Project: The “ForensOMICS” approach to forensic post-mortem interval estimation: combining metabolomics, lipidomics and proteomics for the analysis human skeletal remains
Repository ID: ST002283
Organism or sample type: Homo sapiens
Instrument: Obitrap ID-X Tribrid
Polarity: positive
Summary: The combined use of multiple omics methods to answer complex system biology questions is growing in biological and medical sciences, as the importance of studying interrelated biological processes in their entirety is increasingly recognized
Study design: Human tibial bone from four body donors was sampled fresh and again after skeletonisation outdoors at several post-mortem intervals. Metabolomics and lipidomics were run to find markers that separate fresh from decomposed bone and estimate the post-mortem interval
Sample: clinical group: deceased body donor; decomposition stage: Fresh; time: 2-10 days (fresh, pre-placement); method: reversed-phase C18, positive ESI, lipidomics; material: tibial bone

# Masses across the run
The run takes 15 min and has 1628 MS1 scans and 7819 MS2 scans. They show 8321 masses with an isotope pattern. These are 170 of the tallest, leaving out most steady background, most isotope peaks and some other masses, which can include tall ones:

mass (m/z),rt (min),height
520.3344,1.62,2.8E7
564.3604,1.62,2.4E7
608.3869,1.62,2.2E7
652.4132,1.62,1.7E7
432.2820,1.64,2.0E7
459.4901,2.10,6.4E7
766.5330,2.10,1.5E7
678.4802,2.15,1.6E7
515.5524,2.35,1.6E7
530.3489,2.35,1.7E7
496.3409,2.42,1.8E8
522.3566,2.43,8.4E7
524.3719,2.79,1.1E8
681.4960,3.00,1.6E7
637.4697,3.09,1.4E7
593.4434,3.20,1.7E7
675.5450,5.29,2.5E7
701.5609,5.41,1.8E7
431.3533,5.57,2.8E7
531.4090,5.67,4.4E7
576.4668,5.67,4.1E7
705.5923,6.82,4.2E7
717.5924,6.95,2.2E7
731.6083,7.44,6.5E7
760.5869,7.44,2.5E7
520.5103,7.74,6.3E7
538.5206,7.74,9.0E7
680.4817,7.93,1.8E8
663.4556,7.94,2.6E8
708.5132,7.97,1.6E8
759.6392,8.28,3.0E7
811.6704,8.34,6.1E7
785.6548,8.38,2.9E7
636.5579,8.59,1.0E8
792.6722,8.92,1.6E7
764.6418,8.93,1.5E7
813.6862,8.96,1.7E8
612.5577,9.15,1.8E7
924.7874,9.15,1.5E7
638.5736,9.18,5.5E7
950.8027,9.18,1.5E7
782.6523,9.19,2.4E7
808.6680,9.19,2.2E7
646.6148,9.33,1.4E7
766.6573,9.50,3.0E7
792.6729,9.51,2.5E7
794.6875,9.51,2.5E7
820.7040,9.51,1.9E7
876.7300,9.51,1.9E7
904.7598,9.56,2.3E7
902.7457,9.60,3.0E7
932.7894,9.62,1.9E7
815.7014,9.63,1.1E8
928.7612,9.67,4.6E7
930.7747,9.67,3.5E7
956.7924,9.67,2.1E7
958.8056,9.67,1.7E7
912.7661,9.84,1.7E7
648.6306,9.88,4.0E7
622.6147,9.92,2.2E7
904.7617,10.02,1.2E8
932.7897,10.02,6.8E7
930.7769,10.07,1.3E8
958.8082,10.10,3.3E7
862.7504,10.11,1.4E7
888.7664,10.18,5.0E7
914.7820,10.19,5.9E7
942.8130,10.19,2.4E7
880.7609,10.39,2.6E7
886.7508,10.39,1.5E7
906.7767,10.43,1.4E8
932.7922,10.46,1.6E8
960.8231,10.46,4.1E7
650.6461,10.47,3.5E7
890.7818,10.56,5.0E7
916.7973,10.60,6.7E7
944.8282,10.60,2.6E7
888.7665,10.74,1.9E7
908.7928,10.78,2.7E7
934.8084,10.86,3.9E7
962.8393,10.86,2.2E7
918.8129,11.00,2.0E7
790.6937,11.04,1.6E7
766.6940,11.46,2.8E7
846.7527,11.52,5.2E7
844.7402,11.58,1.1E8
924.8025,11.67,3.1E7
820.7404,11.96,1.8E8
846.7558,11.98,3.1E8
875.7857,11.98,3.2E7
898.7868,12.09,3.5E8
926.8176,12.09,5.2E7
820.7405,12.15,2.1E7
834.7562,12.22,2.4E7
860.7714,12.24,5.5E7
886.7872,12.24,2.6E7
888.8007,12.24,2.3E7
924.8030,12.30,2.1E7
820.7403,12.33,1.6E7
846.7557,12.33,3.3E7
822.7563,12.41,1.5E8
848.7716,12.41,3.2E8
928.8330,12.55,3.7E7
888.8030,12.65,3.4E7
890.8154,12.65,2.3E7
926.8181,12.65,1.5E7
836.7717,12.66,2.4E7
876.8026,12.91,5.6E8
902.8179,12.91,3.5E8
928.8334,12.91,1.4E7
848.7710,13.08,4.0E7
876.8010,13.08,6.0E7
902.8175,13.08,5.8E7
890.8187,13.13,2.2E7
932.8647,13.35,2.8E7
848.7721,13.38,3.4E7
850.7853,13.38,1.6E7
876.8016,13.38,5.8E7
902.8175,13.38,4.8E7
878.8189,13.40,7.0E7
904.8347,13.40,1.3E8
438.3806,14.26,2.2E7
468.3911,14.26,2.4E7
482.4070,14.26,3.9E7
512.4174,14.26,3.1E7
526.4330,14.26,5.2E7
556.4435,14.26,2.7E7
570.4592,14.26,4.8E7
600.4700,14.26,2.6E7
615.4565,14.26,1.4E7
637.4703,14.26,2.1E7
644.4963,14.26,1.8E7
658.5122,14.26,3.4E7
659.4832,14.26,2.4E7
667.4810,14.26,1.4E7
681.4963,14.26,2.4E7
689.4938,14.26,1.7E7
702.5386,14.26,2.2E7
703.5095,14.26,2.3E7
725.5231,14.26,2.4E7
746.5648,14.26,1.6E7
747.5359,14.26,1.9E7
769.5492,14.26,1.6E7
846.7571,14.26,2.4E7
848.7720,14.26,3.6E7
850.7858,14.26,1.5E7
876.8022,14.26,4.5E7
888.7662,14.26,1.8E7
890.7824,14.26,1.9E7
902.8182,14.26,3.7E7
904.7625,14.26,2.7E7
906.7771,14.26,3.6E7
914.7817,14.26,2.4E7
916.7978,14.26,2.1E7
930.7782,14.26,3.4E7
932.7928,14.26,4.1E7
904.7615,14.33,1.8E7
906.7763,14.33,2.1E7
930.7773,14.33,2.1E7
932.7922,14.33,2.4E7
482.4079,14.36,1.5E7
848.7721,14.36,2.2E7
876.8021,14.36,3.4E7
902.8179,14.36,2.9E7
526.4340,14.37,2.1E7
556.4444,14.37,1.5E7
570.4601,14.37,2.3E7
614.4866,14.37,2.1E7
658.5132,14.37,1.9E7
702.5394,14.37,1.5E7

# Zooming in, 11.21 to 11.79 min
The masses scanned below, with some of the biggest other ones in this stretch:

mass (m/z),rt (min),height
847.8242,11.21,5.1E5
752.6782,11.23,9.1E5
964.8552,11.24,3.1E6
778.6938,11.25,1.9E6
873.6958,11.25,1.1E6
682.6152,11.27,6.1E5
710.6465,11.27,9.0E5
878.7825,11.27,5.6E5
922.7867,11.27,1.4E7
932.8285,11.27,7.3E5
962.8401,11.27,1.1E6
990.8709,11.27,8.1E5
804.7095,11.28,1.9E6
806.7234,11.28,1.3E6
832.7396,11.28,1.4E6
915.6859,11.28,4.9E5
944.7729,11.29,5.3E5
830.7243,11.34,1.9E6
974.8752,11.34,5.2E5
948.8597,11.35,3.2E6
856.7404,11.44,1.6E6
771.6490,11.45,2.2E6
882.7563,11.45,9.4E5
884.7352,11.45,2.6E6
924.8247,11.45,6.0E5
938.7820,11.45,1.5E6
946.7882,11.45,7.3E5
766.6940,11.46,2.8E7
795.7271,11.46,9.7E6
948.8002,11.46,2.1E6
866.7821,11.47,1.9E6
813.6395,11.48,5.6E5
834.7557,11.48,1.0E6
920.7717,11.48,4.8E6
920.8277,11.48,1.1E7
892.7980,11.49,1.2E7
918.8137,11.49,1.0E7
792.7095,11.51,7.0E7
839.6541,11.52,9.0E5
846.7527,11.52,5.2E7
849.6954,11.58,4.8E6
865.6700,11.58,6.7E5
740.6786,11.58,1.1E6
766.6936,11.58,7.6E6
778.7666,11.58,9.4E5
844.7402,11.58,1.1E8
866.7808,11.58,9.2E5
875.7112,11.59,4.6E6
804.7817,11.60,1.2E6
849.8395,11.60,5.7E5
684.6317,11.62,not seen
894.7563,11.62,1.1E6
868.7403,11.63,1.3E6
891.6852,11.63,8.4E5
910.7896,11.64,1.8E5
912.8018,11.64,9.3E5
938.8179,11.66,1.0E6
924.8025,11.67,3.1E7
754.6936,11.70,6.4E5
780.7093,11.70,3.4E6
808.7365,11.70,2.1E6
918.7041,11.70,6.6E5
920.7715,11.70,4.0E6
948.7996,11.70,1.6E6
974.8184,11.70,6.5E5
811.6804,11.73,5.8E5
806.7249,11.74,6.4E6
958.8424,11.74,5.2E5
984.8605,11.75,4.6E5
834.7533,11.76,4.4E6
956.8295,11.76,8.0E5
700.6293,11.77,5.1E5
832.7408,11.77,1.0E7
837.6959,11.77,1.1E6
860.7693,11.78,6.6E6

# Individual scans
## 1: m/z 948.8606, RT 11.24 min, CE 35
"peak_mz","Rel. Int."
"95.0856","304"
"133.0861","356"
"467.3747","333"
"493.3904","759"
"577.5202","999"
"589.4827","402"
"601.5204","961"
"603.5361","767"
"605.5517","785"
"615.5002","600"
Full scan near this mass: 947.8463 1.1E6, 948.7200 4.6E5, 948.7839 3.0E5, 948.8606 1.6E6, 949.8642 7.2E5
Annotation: Tentative composition C59H114NO7+.
Fragment ions:
  605.5517 C39H73O4+
  603.5361 C39H71O4+
  577.5202 C37H69O4+
  493.3904 C30H53O5+
  467.3747 C28H51O5+
  95.0856 C7H11+

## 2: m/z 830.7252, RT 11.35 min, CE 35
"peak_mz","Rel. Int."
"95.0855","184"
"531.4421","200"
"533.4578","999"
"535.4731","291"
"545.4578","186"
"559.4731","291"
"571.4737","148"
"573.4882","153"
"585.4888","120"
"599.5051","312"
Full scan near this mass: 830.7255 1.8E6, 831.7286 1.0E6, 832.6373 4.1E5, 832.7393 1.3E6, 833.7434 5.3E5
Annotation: [M+NH4]+ of TG 49:4, C52H92O6 (rule-based lipid annotation).
Fragment ions:
  599.5051 C39H67O4+
  585.4888 C38H65O4+
  573.4882 C37H65O4+
  571.4737 C37H63O4+
  559.4731 C36H63O4+
  545.4578 C35H61O4+
  535.4731 C34H63O4+
  533.4578 C34H61O4+
  531.4421 C34H59O4+
  95.0855 C7H11+

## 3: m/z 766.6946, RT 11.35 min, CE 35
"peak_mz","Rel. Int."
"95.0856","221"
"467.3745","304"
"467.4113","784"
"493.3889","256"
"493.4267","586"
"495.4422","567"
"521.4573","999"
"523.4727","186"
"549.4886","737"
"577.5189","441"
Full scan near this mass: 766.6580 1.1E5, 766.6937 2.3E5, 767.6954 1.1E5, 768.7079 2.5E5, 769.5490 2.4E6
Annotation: Lipid: TG 44:1 (C47H88O6, [M+NH4]+).
Fragment ions:
  577.5189 C37H69O4+ (C10H23NO2 lost)
  549.4886 C35H65O4+
  523.4727 C33H63O4+
  521.4573 C33H61O4+
  495.4422 C31H59O4+
  493.4267 C31H57O4+
  467.4113 C29H55O4+
  467.3745 C28H51O5+
  95.0856 C7H11+

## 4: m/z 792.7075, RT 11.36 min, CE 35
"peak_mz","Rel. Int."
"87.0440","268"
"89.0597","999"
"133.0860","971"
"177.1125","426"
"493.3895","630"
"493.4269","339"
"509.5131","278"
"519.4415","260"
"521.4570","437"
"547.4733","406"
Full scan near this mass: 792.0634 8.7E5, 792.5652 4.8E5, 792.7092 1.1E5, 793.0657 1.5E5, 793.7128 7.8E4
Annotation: Tentative composition C49H94NO6+.
Fragment ions:
  547.4733 C35H63O4+
  521.4570 C33H61O4+
  519.4415 C33H59O4+
  493.4269 C31H57O4+
  493.3895 C30H53O5+
  87.0440 C4H7O2+

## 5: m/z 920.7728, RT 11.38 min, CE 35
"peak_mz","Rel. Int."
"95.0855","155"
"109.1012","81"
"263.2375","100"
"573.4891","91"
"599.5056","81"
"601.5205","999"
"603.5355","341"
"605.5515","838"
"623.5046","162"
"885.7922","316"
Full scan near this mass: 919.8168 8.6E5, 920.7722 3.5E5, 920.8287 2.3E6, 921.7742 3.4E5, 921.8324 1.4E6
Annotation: Tentative composition C59H102NO6+.
Fragment ions:
  623.5046 C41H67O4+
  605.5515 C39H73O4+
  603.5355 C39H71O4+
  601.5205 C39H69O4+
  599.5056 C39H67O4+
  573.4891 C37H65O4+
  263.2375 C18H31O+
  109.1012 C8H13+
  95.0855 C7H11+

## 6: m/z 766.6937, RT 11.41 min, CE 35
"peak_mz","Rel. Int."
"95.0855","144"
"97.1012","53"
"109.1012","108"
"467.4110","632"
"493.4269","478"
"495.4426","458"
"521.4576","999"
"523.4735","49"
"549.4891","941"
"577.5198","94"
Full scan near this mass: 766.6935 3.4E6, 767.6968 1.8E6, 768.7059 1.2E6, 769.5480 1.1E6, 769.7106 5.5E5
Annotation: [M+NH4]+ of TG 44:1, C47H88O6 (rule-based lipid annotation).
Fragment ions:
  577.5198 C37H69O4+ (C10H23NO2 lost)
  549.4891 C35H65O4+
  523.4735 C33H63O4+
  521.4576 C33H61O4+
  495.4426 C31H59O4+
  493.4269 C31H57O4+
  467.4110 C29H55O4+
  109.1012 C8H13+
  97.1012 C7H13+
  95.0855 C7H11+

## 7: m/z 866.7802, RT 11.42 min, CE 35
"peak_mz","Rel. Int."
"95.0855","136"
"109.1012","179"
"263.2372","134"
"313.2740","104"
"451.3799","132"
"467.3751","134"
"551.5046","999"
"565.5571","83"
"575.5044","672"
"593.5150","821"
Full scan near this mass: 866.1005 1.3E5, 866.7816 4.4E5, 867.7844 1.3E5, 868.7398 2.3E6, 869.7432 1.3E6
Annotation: Tentative composition C53H104NO7+.
Fragment ions:
  593.5150 C37H69O5+
  565.5571 C37H73O3+
  551.5046 C35H67O4+
  467.3751 C28H51O5+
  451.3799 C28H51O4+
  313.2740 C19H37O3+
  263.2372 C18H31O+
  109.1012 C8H13+
  95.0855 C7H11+

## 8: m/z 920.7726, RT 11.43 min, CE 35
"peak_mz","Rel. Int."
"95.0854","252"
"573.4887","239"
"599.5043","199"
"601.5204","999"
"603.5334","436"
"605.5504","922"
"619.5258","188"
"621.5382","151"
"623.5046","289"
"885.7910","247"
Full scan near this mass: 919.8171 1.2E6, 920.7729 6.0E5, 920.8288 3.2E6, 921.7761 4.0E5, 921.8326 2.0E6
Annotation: Tentative composition C59H102NO6+.
Fragment ions:
  623.5046 C41H67O4+
  605.5504 C39H73O4+
  603.5334 C39H71O4+
  601.5204 C39H69O4+
  599.5043 C39H67O4+
  573.4887 C37H65O4+
  95.0854 C7H11+

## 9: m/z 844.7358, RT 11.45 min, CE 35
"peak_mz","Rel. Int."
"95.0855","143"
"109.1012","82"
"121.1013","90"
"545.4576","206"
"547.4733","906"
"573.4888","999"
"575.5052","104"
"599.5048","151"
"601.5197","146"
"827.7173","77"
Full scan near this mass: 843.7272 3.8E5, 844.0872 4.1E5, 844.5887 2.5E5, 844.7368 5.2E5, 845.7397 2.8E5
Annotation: Likely formula C53H94O6 ([M+NH4]+, ion C53H98NO6+). Likely class: Glycerolipids.
Fragment ions:
  601.5197 C39H69O4+
  599.5048 C39H67O4+
  575.5052 C37H67O4+
  573.4888 C37H65O4+
  547.4733 C35H63O4+
  545.4576 C35H61O4+
  121.1013 C9H13+
  109.1012 C8H13+
  95.0855 C7H11+

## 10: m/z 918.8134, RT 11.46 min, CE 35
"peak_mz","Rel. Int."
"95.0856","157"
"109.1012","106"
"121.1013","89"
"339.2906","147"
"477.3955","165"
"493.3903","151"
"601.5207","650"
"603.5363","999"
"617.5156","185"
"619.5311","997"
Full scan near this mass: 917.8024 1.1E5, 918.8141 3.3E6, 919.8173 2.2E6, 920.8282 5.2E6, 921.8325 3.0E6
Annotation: The ion is C57H108NO7+.
Fragment ions:
  619.5311 C39H71O5+
  617.5156 C39H69O5+
  603.5363 C39H71O4+
  601.5207 C39H69O4+
  493.3903 C30H53O5+
  477.3955 C30H53O4+
  339.2906 C21H39O3+
  121.1013 C9H13+
  109.1012 C8H13+
  95.0856 C7H11+

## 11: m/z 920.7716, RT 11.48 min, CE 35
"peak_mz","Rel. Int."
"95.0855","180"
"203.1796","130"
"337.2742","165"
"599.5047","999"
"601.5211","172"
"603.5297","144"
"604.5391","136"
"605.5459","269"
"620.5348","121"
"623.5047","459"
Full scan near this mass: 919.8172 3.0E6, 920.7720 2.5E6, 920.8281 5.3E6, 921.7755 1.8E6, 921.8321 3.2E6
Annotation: Likely formula C59H98O6 ([M+NH4]+, ion C59H102NO6+). Likely class: Glycerolipids.
Fragment ions:
  623.5047 C41H67O4+
  601.5211 C39H69O4+
  599.5047 C39H67O4+
  337.2742 C21H37O3+
  203.1796 C15H23+
  95.0855 C7H11+

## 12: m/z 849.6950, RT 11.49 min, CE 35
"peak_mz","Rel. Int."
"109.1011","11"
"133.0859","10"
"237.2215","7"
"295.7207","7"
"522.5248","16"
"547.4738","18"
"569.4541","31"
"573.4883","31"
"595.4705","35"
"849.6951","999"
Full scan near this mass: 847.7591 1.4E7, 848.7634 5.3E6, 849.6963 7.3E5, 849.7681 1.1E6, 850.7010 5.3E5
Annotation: Elutes with scan 9, and together they fit one molecule, C53H94O6, as [M+NH4]+ there and [M+Na]+ here. The ion is then C53H94NaO6+.
Fragment ions:
  849.6951 precursor
  573.4883 C37H65O4+
  569.4541 C35H62NaO4+
  547.4738 C35H63O4+
  237.2215 C16H29O+
  109.1011 C8H13+

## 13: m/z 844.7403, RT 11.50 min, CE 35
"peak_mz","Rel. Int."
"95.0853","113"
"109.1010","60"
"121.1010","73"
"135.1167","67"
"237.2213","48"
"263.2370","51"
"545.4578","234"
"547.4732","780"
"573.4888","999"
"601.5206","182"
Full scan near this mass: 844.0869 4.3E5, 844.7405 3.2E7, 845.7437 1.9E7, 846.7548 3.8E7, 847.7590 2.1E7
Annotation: Level 3: TG 50:4 | C53H94O6 | [M+NH4]+.
Fragment ions:
  601.5206 C39H69O4+
  573.4888 C37H65O4+
  547.4732 C35H63O4+
  545.4578 C35H61O4+
  263.2370 C18H31O+
  237.2213 C16H29O+
  135.1167 C10H15+
  121.1010 C9H13+
  109.1010 C8H13+
  95.0853 C7H11+

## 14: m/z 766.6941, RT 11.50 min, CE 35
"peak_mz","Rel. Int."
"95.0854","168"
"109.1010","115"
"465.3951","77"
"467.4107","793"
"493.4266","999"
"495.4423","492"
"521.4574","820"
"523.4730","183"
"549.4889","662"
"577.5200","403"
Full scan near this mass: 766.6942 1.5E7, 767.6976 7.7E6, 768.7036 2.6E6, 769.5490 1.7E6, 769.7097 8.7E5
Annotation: Level 3: TG 44:1 | C47H88O6 | [M+NH4]+.
Fragment ions:
  577.5200 C37H69O4+ (C10H23NO2 lost)
  549.4889 C35H65O4+
  523.4730 C33H63O4+
  521.4574 C33H61O4+
  495.4423 C31H59O4+
  493.4266 C31H57O4+
  467.4107 C29H55O4+
  465.3951 C29H53O4+
  109.1010 C8H13+
  95.0854 C7H11+

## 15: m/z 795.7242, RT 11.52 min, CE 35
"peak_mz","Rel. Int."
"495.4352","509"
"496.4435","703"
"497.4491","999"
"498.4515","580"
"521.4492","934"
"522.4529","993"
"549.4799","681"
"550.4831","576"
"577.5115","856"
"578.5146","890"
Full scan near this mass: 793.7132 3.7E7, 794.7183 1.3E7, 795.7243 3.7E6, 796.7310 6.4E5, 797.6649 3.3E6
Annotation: The ion is C49H96NO6+. What was isolated is the M+1 isotope of that ion.

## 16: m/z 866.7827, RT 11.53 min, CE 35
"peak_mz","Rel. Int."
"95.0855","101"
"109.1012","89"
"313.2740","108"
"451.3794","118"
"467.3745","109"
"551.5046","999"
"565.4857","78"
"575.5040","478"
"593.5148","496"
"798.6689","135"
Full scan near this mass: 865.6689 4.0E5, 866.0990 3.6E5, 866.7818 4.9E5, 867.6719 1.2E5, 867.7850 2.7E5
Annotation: Tentative composition C53H104NO7+.
Fragment ions:
  593.5148 C37H69O5+
  551.5046 C35H67O4+
  467.3745 C28H51O5+
  451.3794 C28H51O4+
  313.2740 C19H37O3+
  109.1012 C8H13+
  95.0855 C7H11+

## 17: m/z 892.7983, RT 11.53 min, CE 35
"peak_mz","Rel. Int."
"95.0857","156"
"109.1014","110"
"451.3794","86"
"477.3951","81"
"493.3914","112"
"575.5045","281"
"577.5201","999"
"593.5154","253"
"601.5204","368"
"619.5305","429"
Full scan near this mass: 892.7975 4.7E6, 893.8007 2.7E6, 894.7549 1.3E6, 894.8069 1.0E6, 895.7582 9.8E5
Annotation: The ion is C55H106NO7+.
Fragment ions:
  619.5305 C39H71O5+
  593.5154 C37H69O5+
  577.5201 C37H69O4+
  575.5045 C37H67O4+
  477.3951 C30H53O4+
  451.3794 C28H51O4+
  109.1014 C8H13+
  95.0857 C7H11+

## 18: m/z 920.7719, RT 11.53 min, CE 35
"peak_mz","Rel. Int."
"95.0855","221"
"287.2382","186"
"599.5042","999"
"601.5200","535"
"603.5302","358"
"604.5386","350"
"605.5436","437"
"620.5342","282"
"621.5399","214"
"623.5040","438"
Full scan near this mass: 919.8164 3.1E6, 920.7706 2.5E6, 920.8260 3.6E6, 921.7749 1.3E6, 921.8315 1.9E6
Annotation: Tentative composition C59H102NO6+.
Fragment ions:
  623.5040 C41H67O4+
  601.5200 C39H69O4+
  599.5042 C39H67O4+
  287.2382 C20H31O+
  95.0855 C7H11+

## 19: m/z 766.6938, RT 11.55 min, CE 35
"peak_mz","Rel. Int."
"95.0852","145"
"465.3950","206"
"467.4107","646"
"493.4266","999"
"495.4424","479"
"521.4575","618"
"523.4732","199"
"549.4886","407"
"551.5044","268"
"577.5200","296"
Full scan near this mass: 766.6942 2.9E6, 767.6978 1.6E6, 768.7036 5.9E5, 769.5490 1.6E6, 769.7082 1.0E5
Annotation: [M+NH4]+ of TG 44:1, C47H88O6 (rule-based lipid annotation).
Fragment ions:
  577.5200 C37H69O4+ (C10H23NO2 lost)
  551.5044 C35H67O4+
  549.4886 C35H65O4+
  523.4732 C33H63O4+
  521.4575 C33H61O4+
  495.4424 C31H59O4+
  493.4266 C31H57O4+
  467.4107 C29H55O4+
  465.3950 C29H53O4+
  95.0852 C7H11+

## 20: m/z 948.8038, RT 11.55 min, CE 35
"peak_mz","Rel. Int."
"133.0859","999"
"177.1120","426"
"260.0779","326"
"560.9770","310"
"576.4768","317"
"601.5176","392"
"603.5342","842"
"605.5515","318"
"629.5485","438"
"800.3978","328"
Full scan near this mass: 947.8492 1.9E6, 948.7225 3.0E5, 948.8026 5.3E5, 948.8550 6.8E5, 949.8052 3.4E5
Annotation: The ion is C61H106NO6+. Likely class: Glycerolipids.
Fragment ions:
  629.5485 C41H73O4+
  605.5515 C39H73O4+
  603.5342 C39H71O4+
  601.5176 C39H69O4+
  576.4768 C39H62NO2+

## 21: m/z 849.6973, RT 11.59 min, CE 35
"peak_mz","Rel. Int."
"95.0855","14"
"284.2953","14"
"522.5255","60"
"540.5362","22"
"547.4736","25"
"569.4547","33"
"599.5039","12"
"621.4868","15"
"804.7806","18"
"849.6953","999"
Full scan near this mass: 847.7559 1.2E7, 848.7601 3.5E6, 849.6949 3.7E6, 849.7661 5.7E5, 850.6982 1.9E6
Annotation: Comes out with scan 13, and together they fit one molecule, C53H94O6, as [M+NH4]+ there and [M+Na]+ here. The ion is then C53H94NaO6+.

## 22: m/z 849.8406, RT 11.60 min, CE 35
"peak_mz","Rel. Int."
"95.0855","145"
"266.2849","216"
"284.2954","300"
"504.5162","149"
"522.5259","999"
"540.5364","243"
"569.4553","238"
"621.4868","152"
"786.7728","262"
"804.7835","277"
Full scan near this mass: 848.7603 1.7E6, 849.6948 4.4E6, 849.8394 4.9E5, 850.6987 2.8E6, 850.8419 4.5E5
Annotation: By mass alone: 95.0855 C7H11+. The spectrum may be mixed.

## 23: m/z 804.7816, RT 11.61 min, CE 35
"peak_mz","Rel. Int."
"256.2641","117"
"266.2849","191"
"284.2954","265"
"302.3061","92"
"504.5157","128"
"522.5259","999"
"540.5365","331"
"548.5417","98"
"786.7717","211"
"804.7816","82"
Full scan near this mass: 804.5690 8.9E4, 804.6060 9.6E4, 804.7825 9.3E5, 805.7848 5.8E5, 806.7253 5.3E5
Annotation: Likely formula C52H101NO4 ([M+H]+, ion C52H102NO4+).
Fragment ions:
  804.7816 precursor
  786.7717 C52H100NO3+ (H2O lost)
  548.5417 C36H70NO2+
  540.5365 C34H70NO3+
  522.5259 C34H68NO2+
  504.5157 C34H66NO+
  302.3061 C18H40NO2+
  284.2954 C18H38NO+
  266.2849 C18H36N+
  256.2641 C16H34NO+

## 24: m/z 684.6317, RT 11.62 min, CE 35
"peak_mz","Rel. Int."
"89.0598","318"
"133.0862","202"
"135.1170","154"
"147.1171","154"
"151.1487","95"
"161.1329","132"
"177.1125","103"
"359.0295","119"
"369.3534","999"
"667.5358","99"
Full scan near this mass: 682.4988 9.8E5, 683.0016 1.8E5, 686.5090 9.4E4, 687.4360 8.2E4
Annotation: The ion is C45H82NO3+.

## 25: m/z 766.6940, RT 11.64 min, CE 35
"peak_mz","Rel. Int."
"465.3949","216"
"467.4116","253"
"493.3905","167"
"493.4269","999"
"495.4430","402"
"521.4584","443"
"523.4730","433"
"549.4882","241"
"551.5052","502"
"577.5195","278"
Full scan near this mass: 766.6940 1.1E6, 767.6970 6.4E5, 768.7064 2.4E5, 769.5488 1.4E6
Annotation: Lipid: TG 44:1 (C47H88O6, [M+NH4]+). Only the total of carbons and double bonds is known.
Fragment ions:
  577.5195 C37H69O4+ (C10H23NO2 lost)
  551.5052 C35H67O4+
  549.4882 C35H65O4+
  523.4730 C33H63O4+
  521.4584 C33H61O4+
  495.4430 C31H59O4+
  493.4269 C31H57O4+
  467.4116 C29H55O4+
  465.3949 C29H53O4+

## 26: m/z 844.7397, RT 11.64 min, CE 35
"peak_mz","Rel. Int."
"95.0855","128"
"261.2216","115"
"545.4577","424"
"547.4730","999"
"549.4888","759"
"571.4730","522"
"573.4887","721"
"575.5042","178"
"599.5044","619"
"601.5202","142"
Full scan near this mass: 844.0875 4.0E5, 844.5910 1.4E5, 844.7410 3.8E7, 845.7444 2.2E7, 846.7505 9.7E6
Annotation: Lipid: TG 50:4 (C53H94O6, [M+NH4]+).
Fragment ions:
  601.5202 C39H69O4+
  599.5044 C39H67O4+
  575.5042 C37H67O4+
  573.4887 C37H65O4+
  571.4730 C37H63O4+
  549.4888 C35H65O4+
  547.4730 C35H63O4+
  545.4577 C35H61O4+
  261.2216 C18H29O+
  95.0855 C7H11+

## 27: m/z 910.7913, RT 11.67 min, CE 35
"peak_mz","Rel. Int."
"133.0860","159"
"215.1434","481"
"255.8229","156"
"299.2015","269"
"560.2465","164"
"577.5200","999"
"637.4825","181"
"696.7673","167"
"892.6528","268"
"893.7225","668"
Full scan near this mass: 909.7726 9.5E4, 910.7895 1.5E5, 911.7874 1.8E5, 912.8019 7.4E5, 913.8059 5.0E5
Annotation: Tentative composition C58H104NO6+. This scan alone may not settle the call.

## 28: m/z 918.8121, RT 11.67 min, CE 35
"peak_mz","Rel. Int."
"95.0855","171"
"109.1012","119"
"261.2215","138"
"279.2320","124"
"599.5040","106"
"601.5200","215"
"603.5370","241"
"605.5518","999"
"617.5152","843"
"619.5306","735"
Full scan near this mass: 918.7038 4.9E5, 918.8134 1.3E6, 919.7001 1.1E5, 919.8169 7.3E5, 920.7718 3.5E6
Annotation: Likely formula C57H104O7 ([M+NH4]+, ion C57H108NO7+).
Fragment ions:
  619.5306 C39H71O5+
  617.5152 C39H69O5+
  605.5518 C39H73O4+
  603.5370 C39H71O4+
  601.5200 C39H69O4+
  279.2320 C18H31O2+
  261.2215 C18H29O+
  109.1012 C8H13+
  95.0855 C7H11+

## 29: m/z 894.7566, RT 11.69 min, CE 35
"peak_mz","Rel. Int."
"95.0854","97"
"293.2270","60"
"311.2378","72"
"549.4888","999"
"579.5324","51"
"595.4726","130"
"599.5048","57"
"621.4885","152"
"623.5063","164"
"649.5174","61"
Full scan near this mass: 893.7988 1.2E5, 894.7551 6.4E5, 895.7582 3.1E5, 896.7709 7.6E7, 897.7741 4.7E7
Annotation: triacylglycerol; TG 54:7; C57H96O6; [M+NH4]+.
Fragment ions:
  649.5174 C43H69O4+
  623.5063 C41H67O4+
  621.4885 C41H65O4+
  599.5048 C39H67O4+
  595.4726 C39H63O4+
  549.4888 C35H65O4+
  311.2378 C22H31O+
  293.2270 C22H29+
  95.0854 C7H11+

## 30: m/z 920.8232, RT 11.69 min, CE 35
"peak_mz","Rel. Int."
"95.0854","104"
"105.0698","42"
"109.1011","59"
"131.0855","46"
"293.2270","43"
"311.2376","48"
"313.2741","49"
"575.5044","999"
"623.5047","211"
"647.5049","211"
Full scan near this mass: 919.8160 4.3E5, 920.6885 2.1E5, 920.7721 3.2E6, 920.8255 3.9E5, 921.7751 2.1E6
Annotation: Tentative composition C57H108NO7+. The spectrum may be mixed.

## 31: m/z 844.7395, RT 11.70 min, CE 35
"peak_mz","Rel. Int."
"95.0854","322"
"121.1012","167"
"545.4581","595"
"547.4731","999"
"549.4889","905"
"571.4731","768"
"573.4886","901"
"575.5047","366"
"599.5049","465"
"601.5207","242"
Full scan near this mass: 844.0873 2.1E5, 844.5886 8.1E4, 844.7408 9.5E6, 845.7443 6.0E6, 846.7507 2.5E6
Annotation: [M+NH4]+ of TG 50:4, C53H94O6 (rule-based lipid annotation). Only the total of carbons and double bonds is known.
Fragment ions:
  601.5207 C39H69O4+
  599.5049 C39H67O4+
  575.5047 C37H67O4+
  573.4886 C37H65O4+
  571.4731 C37H63O4+
  549.4889 C35H65O4+
  547.4731 C35H63O4+
  545.4581 C35H61O4+
  121.1012 C9H13+
  95.0854 C7H11+

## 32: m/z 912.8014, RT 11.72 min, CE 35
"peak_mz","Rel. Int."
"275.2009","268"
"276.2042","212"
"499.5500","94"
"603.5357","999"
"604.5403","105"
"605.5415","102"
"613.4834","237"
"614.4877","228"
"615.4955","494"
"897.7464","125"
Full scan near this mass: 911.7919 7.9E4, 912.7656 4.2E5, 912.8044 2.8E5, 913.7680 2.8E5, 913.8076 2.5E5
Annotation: Tentative composition C58H106NO6+. The spectrum may be mixed.
Fragment ions:
  613.4834 C39H65O5+
  603.5357 C39H71O4+
  275.2009 C18H27O2+

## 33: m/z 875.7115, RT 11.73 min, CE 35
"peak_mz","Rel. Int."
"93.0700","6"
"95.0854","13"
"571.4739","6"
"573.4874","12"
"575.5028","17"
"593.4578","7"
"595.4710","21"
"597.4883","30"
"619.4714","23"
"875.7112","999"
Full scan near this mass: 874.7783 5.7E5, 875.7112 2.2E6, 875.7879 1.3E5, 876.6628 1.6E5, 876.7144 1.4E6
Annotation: Likely formula C55H96O6 ([M+Na]+, ion C55H96NaO6+). Likely class: Glycerolipids.
Fragment ions:
  875.7112 precursor
  619.4714 C39H64NaO4+
  597.4883 C39H65O4+
  593.4578 C39H61O4+
  571.4739 C37H63O4+
  95.0854 C7H11+
  93.0700 C7H9+

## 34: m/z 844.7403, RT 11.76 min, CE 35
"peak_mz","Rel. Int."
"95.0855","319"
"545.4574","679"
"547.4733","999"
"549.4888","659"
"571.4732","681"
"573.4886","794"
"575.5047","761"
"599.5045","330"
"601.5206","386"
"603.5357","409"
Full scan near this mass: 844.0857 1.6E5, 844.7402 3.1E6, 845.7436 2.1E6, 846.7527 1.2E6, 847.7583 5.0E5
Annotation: Level 3: TG 50:4 | C53H94O6 | [M+NH4]+.
Fragment ions:
  603.5357 C39H71O4+
  601.5206 C39H69O4+
  599.5045 C39H67O4+
  575.5047 C37H67O4+
  573.4886 C37H65O4+
  571.4732 C37H63O4+
  549.4888 C35H65O4+
  547.4733 C35H63O4+
  545.4574 C35H61O4+
  95.0855 C7H11+

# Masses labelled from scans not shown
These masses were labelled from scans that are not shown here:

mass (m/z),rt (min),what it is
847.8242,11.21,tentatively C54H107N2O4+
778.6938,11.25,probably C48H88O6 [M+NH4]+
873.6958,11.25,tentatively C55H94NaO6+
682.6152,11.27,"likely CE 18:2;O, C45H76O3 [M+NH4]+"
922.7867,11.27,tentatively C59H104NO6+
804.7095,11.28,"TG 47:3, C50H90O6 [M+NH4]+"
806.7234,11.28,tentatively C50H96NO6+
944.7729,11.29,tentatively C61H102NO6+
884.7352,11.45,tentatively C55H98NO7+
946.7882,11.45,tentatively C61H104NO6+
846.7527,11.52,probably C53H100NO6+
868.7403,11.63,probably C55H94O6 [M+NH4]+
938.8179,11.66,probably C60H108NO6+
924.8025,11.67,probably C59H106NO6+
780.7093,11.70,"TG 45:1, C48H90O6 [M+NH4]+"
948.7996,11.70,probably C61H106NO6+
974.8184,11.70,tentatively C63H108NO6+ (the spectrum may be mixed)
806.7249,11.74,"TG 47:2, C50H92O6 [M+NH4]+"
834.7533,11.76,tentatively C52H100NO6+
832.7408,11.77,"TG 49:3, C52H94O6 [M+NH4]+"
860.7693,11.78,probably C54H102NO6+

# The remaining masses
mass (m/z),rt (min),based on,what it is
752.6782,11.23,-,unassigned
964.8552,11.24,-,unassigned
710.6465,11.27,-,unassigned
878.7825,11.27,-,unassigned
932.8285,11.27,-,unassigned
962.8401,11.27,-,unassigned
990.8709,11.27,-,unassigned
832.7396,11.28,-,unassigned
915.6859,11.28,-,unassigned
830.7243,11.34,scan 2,"TG 49:4, C52H92O6 [M+NH4]+"
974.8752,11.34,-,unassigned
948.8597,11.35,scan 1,tentatively C59H114NO7+
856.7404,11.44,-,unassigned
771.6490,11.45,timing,probably [M+Na]+ of the molecule that gives 766.6940 (TG 44:1)
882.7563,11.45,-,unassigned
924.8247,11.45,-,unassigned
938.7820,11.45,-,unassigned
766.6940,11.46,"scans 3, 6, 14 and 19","TG 44:1, C47H88O6 [M+NH4]+"
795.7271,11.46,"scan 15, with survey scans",probably an isotope peak of 794.7211
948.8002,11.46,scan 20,C61H106NO6+
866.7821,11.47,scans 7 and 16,tentatively C53H104NO7+
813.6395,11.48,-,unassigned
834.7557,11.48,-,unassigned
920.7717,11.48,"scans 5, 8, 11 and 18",probably C59H98O6 [M+NH4]+
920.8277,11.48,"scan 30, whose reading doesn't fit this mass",unassigned
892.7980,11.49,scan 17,C55H106NO7+
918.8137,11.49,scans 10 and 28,probably C57H104O7 [M+NH4]+
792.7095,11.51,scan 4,tentatively C49H94NO6+
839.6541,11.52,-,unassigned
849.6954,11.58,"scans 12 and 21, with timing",probably [M+Na]+ of the molecule that gives 844.7402 (TG 50:4)
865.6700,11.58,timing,probably [M+K]+ of the molecule that gives 844.7402 (TG 50:4)
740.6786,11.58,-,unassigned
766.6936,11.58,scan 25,"TG 44:1, C47H88O6 [M+NH4]+"
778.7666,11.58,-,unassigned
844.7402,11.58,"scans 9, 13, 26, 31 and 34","TG 50:4, C53H94O6 [M+NH4]+"
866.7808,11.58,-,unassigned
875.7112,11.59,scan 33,probably C55H96O6 [M+Na]+
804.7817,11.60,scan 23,probably C52H101NO4 [M+H]+
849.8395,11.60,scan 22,unassigned
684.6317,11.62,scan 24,"probably C45H82NO3+ (not in the survey scan, so doubtful)"
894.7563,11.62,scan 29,"TG 54:7, C57H96O6 [M+NH4]+"
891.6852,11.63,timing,probably [M+K]+ of the molecule that gives 875.7112 (C55H96O6)
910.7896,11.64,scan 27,tentatively C58H104NO6+
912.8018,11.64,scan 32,tentatively C58H106NO6+ (the spectrum may be mixed)
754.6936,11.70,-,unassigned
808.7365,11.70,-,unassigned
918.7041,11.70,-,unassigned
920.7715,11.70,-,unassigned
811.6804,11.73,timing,probably [M+Na]+ of the molecule that gives 806.7249 (TG 47:2)
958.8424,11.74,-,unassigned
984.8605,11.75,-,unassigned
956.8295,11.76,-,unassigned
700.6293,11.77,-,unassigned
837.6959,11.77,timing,probably [M+Na]+ of the molecule that gives 832.7408 (TG 49:3)

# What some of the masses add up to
- At 11.46 min, 2 masses probably come from one molecule, TG 44:1 (C47H88O6): 766.6940 [M+NH4]+ and 771.6490 [M+Na]+.
- At 11.58 min, 3 masses probably come from one molecule, TG 50:4 (C53H94O6): 844.7402 [M+NH4]+, 849.6954 [M+Na]+ and 865.6700 [M+K]+.
- At 11.59 min, 2 masses probably come from one molecule, C55H96O6: 875.7112 [M+Na]+ and 891.6852 [M+K]+.
- At 11.74 min, 2 masses probably come from one molecule, TG 47:2 (C50H92O6): 806.7249 [M+NH4]+ and 811.6804 [M+Na]+.
- At 11.77 min, 2 masses probably come from one molecule, TG 49:3 (C52H94O6): 832.7408 [M+NH4]+ and 837.6959 [M+Na]+.